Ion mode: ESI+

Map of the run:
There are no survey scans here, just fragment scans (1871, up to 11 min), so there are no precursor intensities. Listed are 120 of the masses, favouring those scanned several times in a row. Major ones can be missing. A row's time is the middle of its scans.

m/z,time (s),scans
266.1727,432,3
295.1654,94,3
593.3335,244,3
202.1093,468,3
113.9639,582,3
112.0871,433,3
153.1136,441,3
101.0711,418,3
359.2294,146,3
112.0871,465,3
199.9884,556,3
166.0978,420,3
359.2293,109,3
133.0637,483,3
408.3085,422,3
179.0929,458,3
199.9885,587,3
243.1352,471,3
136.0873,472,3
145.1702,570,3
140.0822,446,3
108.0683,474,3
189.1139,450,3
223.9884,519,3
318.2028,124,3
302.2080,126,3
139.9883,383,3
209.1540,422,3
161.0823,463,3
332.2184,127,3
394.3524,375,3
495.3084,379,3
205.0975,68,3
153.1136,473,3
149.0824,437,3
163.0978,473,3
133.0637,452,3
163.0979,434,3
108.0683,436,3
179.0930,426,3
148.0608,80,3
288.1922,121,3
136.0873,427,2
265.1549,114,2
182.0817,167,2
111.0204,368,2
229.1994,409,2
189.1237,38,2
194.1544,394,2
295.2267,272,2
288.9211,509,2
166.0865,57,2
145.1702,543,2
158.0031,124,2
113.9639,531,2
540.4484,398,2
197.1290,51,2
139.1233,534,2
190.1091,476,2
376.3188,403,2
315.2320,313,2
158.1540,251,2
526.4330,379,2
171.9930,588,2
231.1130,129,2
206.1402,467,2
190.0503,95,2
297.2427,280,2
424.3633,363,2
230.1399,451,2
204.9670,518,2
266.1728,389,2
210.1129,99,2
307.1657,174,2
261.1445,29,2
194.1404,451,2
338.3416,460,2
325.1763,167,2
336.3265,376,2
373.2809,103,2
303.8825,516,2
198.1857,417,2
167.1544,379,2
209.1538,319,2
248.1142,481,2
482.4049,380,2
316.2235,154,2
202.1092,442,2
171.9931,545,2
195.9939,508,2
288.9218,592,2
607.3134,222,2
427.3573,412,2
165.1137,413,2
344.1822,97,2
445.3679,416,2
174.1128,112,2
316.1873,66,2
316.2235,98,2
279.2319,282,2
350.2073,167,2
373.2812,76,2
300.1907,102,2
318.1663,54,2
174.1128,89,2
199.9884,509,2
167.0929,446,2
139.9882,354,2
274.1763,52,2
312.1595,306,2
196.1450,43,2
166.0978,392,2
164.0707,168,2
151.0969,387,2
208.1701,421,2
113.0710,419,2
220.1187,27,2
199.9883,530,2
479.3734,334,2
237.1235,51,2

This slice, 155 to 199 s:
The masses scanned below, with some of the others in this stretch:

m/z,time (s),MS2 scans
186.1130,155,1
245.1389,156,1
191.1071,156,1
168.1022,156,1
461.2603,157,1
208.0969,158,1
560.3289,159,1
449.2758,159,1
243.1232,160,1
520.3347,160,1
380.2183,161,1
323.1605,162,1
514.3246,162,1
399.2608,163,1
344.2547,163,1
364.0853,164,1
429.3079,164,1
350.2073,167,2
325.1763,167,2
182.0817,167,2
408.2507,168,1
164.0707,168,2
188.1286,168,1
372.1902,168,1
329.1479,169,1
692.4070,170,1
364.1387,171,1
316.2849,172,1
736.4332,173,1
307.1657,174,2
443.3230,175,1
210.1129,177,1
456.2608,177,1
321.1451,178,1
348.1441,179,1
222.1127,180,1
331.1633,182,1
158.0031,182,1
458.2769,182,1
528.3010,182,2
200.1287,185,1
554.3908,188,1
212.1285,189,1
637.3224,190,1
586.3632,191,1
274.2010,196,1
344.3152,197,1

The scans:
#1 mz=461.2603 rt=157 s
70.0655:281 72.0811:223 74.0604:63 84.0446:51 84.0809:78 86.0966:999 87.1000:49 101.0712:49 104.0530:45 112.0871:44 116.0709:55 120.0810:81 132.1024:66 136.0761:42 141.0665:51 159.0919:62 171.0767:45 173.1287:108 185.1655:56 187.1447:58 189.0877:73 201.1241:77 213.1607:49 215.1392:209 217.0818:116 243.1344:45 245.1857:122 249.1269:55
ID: Likely formula C20H36N4O8 ([M+H]+, ion C20H37N4O8+). (p = 0.91) Likely class: Polypeptides.

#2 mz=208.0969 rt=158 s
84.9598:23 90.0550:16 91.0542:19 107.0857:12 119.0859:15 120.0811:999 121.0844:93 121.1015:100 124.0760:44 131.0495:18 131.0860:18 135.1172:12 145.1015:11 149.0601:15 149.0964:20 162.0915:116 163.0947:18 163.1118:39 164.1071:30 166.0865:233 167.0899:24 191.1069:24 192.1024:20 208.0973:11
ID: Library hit: N-acetylphenylalanine; C11H13NO3; [M+H]+; CC(=O)NC(Cc1ccccc1)C(=O)O.

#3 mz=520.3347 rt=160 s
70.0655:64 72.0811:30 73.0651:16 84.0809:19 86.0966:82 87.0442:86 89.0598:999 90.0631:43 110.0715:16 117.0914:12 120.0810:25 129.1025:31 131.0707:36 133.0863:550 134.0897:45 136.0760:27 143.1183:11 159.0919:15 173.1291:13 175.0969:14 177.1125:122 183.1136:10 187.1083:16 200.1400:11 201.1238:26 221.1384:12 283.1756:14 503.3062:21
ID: Ion formula C22H50NO12+; adduct and structure open. (p = 0.98)

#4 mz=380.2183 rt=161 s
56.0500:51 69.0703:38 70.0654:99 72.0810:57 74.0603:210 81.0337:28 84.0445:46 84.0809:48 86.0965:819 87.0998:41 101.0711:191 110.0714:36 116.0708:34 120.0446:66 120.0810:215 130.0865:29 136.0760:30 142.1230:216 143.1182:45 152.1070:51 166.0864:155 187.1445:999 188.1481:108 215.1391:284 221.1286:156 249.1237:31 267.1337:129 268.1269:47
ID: Likely formula C19H29N3O5 ([M+H]+, ion C19H30N3O5+). (p = 0.97).
Ranked candidates for C19H29N3O5 [M+H]+: Thr-Ile-Phe, CCC(C)C(NC(=O)C(N)C(C)O)C(=O)NC(Cc1ccccc1)C(=O)O 44% | Thr-Leu-Phe, CC(C)CC(NC(=O)C(N)C(C)O)C(=O)NC(Cc1ccccc1)C(=O)O 7% | not listed 49%

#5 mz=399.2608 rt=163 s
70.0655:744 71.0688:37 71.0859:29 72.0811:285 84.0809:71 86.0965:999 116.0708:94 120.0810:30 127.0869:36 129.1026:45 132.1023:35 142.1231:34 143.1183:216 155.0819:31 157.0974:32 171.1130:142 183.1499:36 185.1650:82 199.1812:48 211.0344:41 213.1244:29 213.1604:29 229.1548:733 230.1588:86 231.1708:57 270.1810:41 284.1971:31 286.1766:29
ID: Likely formula C19H34N4O5 ([M+H]+, ion C19H35N4O5+). (p = 0.97).
Ranked candidates for C19H34N4O5 [M+H]+: CCC(C)C(NC(=O)CN)C(=O)NC(C(=O)N1CCCC1C(=O)O)C(C)CC (in silico) 7% | CCC(C)C(NC(=O)CN)C(=O)NC(CC(C)C)C(=O)N1CCCC1C(=O)O (in silico) 6% | not listed 87%

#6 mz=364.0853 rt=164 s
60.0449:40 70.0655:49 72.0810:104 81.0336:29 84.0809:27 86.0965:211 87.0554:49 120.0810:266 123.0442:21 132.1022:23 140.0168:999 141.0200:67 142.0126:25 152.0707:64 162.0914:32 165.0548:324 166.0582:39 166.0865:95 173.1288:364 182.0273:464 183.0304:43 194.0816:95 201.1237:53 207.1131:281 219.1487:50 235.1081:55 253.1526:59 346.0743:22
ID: Likely formula C17H17NO6S ([M+H]+, ion C17H18NO6S+). (p = 0.93)

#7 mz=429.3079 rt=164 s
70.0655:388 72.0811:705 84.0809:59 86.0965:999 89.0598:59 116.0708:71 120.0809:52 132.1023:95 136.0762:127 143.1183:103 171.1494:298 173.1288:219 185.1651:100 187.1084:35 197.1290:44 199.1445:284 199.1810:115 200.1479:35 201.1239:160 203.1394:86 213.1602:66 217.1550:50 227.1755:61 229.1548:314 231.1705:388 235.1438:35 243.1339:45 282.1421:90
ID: Likely formula C21H40N4O5 ([M+H]+, ion C21H41N4O5+). (p = 0.93)

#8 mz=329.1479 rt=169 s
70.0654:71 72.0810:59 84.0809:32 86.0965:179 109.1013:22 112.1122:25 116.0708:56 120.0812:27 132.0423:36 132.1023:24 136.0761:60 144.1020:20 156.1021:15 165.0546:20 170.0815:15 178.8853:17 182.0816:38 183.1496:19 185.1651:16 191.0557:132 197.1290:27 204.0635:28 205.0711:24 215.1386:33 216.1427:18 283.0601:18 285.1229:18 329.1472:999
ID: Ion formula C16H22N2NaO4+; adduct and structure open. Another ion of the same compound would help confirm this. (p = 0.97)

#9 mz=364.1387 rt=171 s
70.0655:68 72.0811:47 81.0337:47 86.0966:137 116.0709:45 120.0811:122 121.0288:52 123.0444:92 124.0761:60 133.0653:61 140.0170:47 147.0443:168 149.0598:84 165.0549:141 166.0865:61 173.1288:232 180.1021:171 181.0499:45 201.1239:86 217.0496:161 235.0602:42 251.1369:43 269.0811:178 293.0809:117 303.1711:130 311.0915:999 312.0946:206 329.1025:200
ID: Likely formula C18H18O7 ([M+NH4]+, ion C18H22NO7+). (p = 0.97)

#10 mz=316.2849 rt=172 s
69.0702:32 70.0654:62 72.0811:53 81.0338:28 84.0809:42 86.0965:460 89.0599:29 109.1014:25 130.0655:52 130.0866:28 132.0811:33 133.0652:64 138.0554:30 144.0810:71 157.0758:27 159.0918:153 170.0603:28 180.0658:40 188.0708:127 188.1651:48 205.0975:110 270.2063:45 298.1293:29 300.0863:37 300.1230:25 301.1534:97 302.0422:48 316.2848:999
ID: Ion formula probably C18H38NO3+.

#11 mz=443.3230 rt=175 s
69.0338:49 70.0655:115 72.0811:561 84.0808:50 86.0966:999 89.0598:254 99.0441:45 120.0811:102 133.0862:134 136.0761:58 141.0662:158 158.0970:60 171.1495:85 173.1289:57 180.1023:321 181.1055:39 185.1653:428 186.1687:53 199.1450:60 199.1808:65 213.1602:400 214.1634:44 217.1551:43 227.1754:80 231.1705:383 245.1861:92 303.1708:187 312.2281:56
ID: Likely formula C22H42N4O5 ([M+H]+, ion C22H43N4O5+). (p = 0.96)

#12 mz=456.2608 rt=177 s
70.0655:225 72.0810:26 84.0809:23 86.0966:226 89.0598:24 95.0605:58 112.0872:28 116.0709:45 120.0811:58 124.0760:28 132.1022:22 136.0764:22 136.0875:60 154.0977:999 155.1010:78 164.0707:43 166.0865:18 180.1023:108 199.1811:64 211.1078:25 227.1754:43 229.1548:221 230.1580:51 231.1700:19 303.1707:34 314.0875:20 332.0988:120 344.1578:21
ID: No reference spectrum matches. Formula candidates: C24H34N5O4+ 0.42. Fragments with one fitting formula: 154.0977 C7H12N3O+, 136.0875 C7H10N3+, 95.0605 C5H7N2+, 86.0966 C5H12N+, 70.0655 C4H8N+. Often a marker: 86.0966 (leucine or isoleucine immonium), 70.0655 (proline immonium); isomers are possible.

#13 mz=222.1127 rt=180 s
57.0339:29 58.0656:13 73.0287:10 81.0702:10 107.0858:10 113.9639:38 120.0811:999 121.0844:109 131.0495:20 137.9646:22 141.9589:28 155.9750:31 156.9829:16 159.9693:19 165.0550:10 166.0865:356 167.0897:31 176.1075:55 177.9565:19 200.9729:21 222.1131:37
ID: C12H15NO3, [M+H]+, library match (level 2). SMILES CCC(=O)NC(Cc1ccccc1)C(=O)O

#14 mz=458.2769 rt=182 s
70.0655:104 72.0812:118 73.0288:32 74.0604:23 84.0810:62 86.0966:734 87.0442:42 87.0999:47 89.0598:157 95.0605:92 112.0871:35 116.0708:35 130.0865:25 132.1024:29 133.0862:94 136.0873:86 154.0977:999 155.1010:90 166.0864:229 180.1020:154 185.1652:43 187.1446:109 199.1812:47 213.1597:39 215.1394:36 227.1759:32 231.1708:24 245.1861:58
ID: Ion formula probably C24H36N5O4+. Another ion of the same compound would help confirm this. (p = 0.73)

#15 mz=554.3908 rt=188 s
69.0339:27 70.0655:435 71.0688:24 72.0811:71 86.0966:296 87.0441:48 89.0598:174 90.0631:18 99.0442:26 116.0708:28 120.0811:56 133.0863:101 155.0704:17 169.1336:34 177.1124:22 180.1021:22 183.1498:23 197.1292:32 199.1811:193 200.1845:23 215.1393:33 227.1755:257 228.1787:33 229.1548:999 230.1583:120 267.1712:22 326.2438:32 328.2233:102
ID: Likely formula C28H51N5O6 ([M+H]+, ion C28H52N5O6+). (p = 0.94)

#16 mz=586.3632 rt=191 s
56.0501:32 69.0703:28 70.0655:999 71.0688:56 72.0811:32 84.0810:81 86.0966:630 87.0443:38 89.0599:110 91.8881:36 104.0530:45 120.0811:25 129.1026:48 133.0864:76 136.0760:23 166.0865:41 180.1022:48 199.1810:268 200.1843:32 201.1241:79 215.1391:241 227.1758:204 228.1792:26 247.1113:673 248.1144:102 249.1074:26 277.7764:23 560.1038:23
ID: Ion formula C28H52N5O6S+; adduct and structure open. (p = 0.99)

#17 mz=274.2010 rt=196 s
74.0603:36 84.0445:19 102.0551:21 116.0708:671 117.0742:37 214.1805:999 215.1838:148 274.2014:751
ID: Likely formula C14H27NO4 ([M+H]+, ion C14H28NO4+). (p = 0.96). Likely class: Carboxylic acids and derivatives.
Ranked candidates for C14H27NO4 [M+H]+: 3-[2-carboxyethyl(octyl)amino]propanoic acid, CCCCCCCCN(CCC(=O)O)CCC(=O)O 36% | 3-[2-carboxyethyl(2-ethylhexyl)amino]propanoic acid, CCCCC(CC)CN(CCC(=O)O)CCC(=O)O 18% | not listed 46%

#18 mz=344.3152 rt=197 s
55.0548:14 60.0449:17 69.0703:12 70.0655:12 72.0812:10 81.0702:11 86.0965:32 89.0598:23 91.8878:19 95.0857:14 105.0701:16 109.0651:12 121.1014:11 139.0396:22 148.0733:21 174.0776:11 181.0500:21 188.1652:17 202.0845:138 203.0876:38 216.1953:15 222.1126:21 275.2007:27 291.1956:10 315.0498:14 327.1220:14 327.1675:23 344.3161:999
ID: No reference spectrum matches. No confident formula. Fragments with one fitting formula: 139.0396 C7H7O3+, 105.0701 C8H9+, 89.0598 C4H9O2+, 86.0965 C5H12N+, 60.0449 C2H6NO+. Often a marker: 89.0598 (polyethylene glycol unit), 86.0965 (leucine or isoleucine immonium); isomers are possible.

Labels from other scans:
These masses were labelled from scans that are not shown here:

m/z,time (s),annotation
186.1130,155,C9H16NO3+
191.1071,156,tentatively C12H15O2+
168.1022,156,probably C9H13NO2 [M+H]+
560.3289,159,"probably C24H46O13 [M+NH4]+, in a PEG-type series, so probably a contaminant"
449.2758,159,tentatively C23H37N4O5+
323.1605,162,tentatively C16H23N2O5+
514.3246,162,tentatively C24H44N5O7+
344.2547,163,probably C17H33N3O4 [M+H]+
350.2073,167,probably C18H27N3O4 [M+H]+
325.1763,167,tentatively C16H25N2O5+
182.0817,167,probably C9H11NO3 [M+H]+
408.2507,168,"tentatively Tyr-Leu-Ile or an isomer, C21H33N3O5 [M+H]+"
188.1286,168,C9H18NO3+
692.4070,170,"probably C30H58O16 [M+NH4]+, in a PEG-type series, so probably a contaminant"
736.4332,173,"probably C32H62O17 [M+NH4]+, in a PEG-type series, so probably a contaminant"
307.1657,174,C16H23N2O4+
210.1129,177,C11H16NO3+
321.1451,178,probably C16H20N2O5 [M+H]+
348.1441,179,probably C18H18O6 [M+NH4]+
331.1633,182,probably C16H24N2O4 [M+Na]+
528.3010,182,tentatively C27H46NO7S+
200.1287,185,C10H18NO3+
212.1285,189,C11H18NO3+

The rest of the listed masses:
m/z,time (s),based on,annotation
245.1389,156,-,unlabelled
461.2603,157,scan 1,probably C20H36N4O8 [M+H]+
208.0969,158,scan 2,"putatively N-acetylphenylalanine, C11H13NO3 [M+H]+"
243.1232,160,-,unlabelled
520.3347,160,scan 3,C22H50NO12+
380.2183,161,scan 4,probably C19H29N3O5 [M+H]+
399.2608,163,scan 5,probably C19H34N4O5 [M+H]+
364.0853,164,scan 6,probably C17H17NO6S [M+H]+
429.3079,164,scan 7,probably C21H40N4O5 [M+H]+
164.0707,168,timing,probably [M+H-H2O]+ of the molecule that gives 182.0817 (C9H11NO3)
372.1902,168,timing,probably [M+Na]+ of the molecule that gives 350.2073 (C18H27N3O4)
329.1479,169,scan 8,probably C16H22N2NaO4+
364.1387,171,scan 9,probably C18H18O7 [M+NH4]+
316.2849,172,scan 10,tentatively C18H38NO3+
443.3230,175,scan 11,probably C22H42N4O5 [M+H]+
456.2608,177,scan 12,unlabelled
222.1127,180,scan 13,"putatively CCC(=O)NC(Cc1ccccc1)C(=O)O, C12H15NO3 [M+H]+"
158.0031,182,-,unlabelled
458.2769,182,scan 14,tentatively C24H36N5O4+
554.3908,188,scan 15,probably C28H51N5O6 [M+H]+
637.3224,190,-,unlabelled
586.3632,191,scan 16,C28H52N5O6S+
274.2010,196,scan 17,probably C14H27NO4 [M+H]+
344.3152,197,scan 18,unlabelled

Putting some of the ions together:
- At 167 s, 2 masses probably come from one molecule, C18H27N3O4: 350.2073 [M+H]+ and 372.1902 [M+Na]+.
- At 167 s, 2 masses probably come from one molecule, C9H11NO3: 182.0817 [M+H]+ and 164.0707 [M+H-H2O]+.